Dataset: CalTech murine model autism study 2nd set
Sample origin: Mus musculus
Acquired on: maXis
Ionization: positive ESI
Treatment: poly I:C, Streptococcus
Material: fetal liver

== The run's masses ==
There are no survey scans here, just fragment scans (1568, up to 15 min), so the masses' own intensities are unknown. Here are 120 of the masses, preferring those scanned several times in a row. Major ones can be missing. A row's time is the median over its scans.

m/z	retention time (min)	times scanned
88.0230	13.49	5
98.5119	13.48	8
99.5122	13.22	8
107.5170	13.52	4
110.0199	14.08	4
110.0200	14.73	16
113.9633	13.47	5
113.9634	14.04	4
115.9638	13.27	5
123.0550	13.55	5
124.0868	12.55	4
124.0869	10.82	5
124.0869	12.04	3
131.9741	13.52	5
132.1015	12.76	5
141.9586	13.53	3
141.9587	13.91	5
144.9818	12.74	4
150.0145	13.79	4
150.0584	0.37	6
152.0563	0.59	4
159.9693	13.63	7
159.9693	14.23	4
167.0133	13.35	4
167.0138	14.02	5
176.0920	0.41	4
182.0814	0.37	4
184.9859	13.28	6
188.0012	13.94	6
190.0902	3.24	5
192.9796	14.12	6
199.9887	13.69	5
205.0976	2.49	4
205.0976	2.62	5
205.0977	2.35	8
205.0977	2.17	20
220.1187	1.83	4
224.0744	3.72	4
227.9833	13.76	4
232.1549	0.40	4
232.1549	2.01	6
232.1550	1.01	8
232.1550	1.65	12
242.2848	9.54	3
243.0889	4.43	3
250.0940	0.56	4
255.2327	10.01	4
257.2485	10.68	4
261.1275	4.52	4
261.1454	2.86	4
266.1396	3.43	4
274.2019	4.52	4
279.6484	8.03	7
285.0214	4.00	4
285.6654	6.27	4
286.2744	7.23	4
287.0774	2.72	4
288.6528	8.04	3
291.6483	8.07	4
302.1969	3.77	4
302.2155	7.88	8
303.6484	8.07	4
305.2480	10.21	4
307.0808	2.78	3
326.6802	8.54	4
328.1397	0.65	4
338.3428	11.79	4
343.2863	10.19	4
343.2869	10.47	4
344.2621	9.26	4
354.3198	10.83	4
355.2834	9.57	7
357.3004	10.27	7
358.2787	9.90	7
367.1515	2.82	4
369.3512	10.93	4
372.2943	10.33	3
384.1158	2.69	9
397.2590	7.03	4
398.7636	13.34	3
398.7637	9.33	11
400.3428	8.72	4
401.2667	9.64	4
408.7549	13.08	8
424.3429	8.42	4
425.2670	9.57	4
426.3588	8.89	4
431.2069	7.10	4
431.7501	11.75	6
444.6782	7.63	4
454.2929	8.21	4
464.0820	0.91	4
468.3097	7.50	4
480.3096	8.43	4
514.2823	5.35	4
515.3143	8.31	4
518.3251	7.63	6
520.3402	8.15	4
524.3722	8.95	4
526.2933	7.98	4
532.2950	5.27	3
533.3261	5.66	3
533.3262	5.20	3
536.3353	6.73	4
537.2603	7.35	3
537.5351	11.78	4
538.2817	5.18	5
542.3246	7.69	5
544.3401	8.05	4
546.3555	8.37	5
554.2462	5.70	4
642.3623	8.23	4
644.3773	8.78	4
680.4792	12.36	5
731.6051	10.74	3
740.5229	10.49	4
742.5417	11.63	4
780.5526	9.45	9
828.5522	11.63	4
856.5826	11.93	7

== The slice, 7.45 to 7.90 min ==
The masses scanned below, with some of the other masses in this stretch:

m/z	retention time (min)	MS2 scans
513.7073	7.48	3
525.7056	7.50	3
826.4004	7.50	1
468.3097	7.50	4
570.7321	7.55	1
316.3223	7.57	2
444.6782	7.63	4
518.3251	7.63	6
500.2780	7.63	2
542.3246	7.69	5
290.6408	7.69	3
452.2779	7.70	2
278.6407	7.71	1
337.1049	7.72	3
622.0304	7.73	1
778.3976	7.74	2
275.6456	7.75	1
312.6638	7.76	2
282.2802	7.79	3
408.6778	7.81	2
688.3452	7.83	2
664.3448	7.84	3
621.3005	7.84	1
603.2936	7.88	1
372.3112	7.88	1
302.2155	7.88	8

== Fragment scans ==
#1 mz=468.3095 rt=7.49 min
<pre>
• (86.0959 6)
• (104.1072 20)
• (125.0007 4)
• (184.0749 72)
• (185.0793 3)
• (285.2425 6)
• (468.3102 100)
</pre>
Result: Level 3: LPC 14:0 | C22H46NO7P | [M+H]+.
Peak formulas, by exact mass: 468.3102: precursor | 285.2425: C17H33O3+ | 184.0749: C12H10NO+ | 125.0007: C2H6O4P+ | 104.1072: C5H14NO+ | 86.0959: C5H12N+

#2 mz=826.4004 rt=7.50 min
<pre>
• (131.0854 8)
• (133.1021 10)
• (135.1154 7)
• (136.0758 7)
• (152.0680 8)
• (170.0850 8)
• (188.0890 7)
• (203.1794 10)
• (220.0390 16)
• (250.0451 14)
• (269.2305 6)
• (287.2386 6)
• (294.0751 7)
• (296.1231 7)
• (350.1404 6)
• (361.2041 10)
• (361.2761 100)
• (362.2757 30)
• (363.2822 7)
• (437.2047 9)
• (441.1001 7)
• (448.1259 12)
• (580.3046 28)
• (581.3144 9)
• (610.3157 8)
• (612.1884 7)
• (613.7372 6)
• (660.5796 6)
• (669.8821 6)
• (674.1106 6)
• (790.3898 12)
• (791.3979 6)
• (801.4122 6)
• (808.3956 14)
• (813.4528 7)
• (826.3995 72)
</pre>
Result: Small ions: 133.1021 C10H13+, 131.0854 C10H11+. No formula scored well. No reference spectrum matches.

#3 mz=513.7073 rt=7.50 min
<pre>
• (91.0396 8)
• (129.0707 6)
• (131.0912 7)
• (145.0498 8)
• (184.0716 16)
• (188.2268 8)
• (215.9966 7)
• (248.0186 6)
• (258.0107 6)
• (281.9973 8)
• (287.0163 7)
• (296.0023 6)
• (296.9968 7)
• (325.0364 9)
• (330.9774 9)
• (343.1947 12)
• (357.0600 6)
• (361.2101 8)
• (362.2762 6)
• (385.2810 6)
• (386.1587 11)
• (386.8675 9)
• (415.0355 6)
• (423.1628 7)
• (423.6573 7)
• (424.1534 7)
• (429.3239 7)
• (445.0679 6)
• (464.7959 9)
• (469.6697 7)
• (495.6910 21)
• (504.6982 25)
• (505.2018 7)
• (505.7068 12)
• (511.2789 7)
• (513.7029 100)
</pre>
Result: Small ions: 129.0707 C10H9+, 91.0396 C3H7O3+. No formula scored well. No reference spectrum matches.

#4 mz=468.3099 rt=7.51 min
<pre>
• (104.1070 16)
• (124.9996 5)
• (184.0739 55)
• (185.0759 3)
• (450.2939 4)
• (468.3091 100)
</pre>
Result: Lipid: LPC 14:0 (C22H46NO7P, [M+H]+). Branching and the place of the chain on the backbone are not determined.
Peak formulas, by exact mass: 468.3091: precursor | 184.0739: C5H15NO4P+ | 124.9996: C2H6O4P+ | 104.1070: C5H14NO+

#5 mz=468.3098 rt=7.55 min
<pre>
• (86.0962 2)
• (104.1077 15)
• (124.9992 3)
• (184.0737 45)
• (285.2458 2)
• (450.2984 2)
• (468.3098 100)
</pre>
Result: lysophosphatidylcholine; LPC 14:0; C22H46NO7P; [M+H]+.
Peak formulas, by exact mass: 468.3098: precursor | 450.2984: C22H45NO6P+ (H2O lost) | 184.0737: C5H15NO4P+ | 124.9992: C2H6O4P+ | 104.1077: C5H14NO+ | 86.0962: C5H12N+

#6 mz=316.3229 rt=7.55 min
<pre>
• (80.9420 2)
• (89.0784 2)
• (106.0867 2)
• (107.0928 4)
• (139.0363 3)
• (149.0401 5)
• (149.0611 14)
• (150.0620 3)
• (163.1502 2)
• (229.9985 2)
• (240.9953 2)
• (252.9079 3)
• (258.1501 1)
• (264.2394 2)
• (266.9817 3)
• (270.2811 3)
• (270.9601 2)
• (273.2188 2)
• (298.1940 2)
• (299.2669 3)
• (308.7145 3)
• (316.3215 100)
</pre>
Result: Ion formula probably C19H42NO2+. This scan alone may not settle the call.

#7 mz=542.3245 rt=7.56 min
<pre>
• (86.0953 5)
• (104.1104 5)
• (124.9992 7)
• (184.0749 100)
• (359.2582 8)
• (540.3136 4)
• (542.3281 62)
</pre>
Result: Likely the lipid LPC 20:5 (C28H48NO7P, [M+H]+). Estimated probability 0.80.
Peak formulas, by exact mass: 542.3281: precursor | 359.2582: C23H35O3+ | 184.0749: C12H10NO+ | 124.9992: C2H6O4P+ | 86.0953: C5H12N+

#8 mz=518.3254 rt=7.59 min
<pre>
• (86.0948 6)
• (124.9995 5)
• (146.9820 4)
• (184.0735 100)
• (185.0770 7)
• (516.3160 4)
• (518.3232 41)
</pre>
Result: A weak lead: LPC 18:3, C26H48NO7P, [M+H]+. This scan alone may not settle the call. Estimated probability 0.54.
Peak formulas, by exact mass: 518.3232: precursor | 184.0735: C5H15NO4P+ | 124.9995: C2H6O4P+

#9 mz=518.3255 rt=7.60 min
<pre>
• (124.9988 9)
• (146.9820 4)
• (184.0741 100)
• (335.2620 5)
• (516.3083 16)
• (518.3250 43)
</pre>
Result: C26H49NO7P+; most likely C26H48NO7P as [M+H]+. No structure assigned. Estimated probability 0.91. Class: Glycerophospholipids.
Peak formulas, by exact mass: 518.3250: precursor | 184.0741: C5H15NO4P+ | 124.9988: C2H6O4P+

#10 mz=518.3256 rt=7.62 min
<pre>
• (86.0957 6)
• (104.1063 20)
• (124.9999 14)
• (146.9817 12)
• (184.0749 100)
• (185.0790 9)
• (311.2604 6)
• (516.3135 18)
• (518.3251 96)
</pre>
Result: C26H49NO7P+; most likely C26H48NO7P as [M+H]+. No structure assigned. Estimated probability 0.93. Class: Glycerophospholipids.
Peak formulas, by exact mass: 518.3251: precursor | 311.2604: C19H35O3+ | 184.0749: C12H10NO+ | 124.9999: C2H6O4P+ | 104.1063: C5H14NO+ | 86.0957: C5H12N+

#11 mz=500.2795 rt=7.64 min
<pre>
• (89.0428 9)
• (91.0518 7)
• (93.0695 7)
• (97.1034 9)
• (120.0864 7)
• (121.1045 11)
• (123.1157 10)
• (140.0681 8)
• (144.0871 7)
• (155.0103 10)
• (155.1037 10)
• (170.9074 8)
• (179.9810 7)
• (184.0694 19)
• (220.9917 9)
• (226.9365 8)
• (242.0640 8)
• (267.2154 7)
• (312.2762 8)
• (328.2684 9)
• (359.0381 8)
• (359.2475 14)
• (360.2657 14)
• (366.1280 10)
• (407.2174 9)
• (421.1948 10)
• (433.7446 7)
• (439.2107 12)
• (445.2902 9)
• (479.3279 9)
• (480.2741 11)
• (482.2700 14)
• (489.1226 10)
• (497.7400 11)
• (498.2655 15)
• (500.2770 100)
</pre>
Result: Ion formula probably C25H43NO7P+. This scan alone may not settle the call.

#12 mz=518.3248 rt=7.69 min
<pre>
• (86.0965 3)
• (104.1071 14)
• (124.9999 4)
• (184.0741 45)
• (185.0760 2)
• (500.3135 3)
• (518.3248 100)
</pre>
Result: [M+H]+ of LPC 18:3, C26H48NO7P (rule-based lipid annotation). Double-bond position and branching are not determined.
Peak formulas, by exact mass: 518.3248: precursor | 500.3135: C26H47NO6P+ (H2O lost) | 184.0741: C5H15NO4P+ | 124.9999: C2H6O4P+ | 104.1071: C5H14NO+ | 86.0965: C5H12N+

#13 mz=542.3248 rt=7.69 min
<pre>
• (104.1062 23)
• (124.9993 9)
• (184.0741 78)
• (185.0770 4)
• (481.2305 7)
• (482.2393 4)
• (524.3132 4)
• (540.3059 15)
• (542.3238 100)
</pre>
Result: lysophosphatidylcholine; LPC 20:5; C28H48NO7P; [M+H]+.
Peak formulas, by exact mass: 542.3238: precursor | 524.3132: C28H47NO6P+ (H2O lost) | 184.0741: C5H15NO4P+ | 124.9993: C2H6O4P+ | 104.1062: C5H14NO+

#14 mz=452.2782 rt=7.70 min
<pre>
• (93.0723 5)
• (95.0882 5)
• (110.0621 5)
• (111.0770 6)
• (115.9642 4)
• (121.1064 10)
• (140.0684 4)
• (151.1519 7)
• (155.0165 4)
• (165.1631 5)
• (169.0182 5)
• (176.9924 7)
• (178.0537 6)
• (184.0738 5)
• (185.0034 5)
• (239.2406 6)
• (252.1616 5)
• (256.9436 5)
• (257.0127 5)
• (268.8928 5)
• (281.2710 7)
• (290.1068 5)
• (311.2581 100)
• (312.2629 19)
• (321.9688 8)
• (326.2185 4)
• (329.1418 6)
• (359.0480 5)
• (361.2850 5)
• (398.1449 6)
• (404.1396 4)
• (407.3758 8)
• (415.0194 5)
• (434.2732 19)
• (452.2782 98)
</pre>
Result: Ion formula probably C21H43NO7P+. Estimated probability 0.88. Class: Glycerophospholipids.
Peak formulas, by exact mass: 452.2782: precursor | 361.2850: C20H42O3P+ (CHNO4 lost) | 311.2581: C19H35O3+ | 184.0738: C5H15NO4P+ | 165.1631: C12H21+

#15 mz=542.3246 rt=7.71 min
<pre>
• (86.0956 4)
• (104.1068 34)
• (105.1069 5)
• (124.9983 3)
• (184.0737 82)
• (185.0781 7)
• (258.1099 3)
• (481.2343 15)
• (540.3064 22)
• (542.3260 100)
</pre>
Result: Likely the lipid LPC 20:5 (C28H48NO7P, [M+H]+). Estimated probability 0.79.
Peak formulas, by exact mass: 542.3260: precursor | 258.1099: C8H21NO6P+ | 184.0737: C5H15NO4P+ | 104.1068: C5H14NO+ | 86.0956: C5H12N+

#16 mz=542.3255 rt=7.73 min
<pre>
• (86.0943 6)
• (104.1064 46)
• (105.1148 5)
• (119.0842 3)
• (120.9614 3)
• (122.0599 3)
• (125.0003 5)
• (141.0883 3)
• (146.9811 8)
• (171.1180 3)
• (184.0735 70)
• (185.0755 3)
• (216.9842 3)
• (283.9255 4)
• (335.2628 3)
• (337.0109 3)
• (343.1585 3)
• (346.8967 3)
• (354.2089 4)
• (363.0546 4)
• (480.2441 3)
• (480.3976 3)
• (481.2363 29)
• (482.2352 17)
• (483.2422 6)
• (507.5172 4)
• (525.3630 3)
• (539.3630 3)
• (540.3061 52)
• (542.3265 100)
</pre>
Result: A weak lead: LPC 20:5, C28H48NO7P, [M+H]+. Estimated probability 0.66.
Peak formulas, by exact mass: 542.3265: precursor | 184.0735: C5H15NO4P+ | 171.1180: C13H15+ | 125.0003: C2H6O4P+ | 122.0599: C7H8NO+ | 104.1064: C5H14NO+

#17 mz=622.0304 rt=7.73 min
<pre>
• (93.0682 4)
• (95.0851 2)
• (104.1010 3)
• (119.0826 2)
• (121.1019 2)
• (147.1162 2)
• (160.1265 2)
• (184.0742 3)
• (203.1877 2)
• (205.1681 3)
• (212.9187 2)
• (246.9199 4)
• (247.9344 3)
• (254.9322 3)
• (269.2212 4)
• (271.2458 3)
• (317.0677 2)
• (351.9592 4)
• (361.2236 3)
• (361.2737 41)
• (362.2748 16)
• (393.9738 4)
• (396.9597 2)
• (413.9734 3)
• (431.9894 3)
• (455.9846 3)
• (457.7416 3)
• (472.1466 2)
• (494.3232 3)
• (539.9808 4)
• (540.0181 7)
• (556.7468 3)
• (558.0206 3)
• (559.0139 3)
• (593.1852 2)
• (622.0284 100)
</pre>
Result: Small ions: 121.1019 C9H13+, 95.0851 C7H11+. No formula scored well. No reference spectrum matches.

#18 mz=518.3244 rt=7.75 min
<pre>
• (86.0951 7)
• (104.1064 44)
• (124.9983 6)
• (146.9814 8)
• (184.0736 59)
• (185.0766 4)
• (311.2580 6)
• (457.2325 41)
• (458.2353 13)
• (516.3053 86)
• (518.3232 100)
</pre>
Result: C26H49NO7P+; most likely C26H48NO7P as [M+H]+. No structure assigned.

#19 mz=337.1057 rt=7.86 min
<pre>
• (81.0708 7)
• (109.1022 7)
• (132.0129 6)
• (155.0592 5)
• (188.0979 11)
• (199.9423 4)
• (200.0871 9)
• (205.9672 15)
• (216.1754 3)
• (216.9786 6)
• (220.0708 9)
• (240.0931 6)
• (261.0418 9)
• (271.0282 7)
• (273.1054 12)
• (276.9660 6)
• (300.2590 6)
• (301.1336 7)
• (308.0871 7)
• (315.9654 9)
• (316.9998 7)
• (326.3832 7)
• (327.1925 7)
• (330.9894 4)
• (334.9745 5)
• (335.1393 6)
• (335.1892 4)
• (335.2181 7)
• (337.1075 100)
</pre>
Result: Small ions: 109.1022 C8H13+, 81.0708 C6H9+. No formula scored well. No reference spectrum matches.

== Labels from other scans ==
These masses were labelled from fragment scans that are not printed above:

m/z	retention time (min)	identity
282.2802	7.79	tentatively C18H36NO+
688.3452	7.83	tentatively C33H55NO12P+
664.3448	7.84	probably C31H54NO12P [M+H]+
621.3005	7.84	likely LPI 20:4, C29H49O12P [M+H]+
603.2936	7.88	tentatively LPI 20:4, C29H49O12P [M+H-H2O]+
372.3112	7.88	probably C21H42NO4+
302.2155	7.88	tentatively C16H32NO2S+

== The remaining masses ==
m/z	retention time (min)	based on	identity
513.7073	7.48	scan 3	no label
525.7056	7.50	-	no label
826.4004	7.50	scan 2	no label
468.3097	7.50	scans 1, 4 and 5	LPC 14:0, C22H46NO7P [M+H]+
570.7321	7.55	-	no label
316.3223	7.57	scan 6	tentatively C19H42NO2+
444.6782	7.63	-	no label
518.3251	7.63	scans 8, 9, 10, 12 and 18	LPC 18:3, C26H48NO7P [M+H]+
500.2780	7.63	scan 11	tentatively C25H43NO7P+
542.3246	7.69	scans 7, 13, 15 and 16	likely LPC 20:5, C28H48NO7P [M+H]+
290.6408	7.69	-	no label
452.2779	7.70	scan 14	tentatively C21H43NO7P+
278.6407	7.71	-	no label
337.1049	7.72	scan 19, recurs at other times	no label (perhaps background, or a peak's tail)
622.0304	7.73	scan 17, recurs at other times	no label (perhaps background, or a peak's tail)
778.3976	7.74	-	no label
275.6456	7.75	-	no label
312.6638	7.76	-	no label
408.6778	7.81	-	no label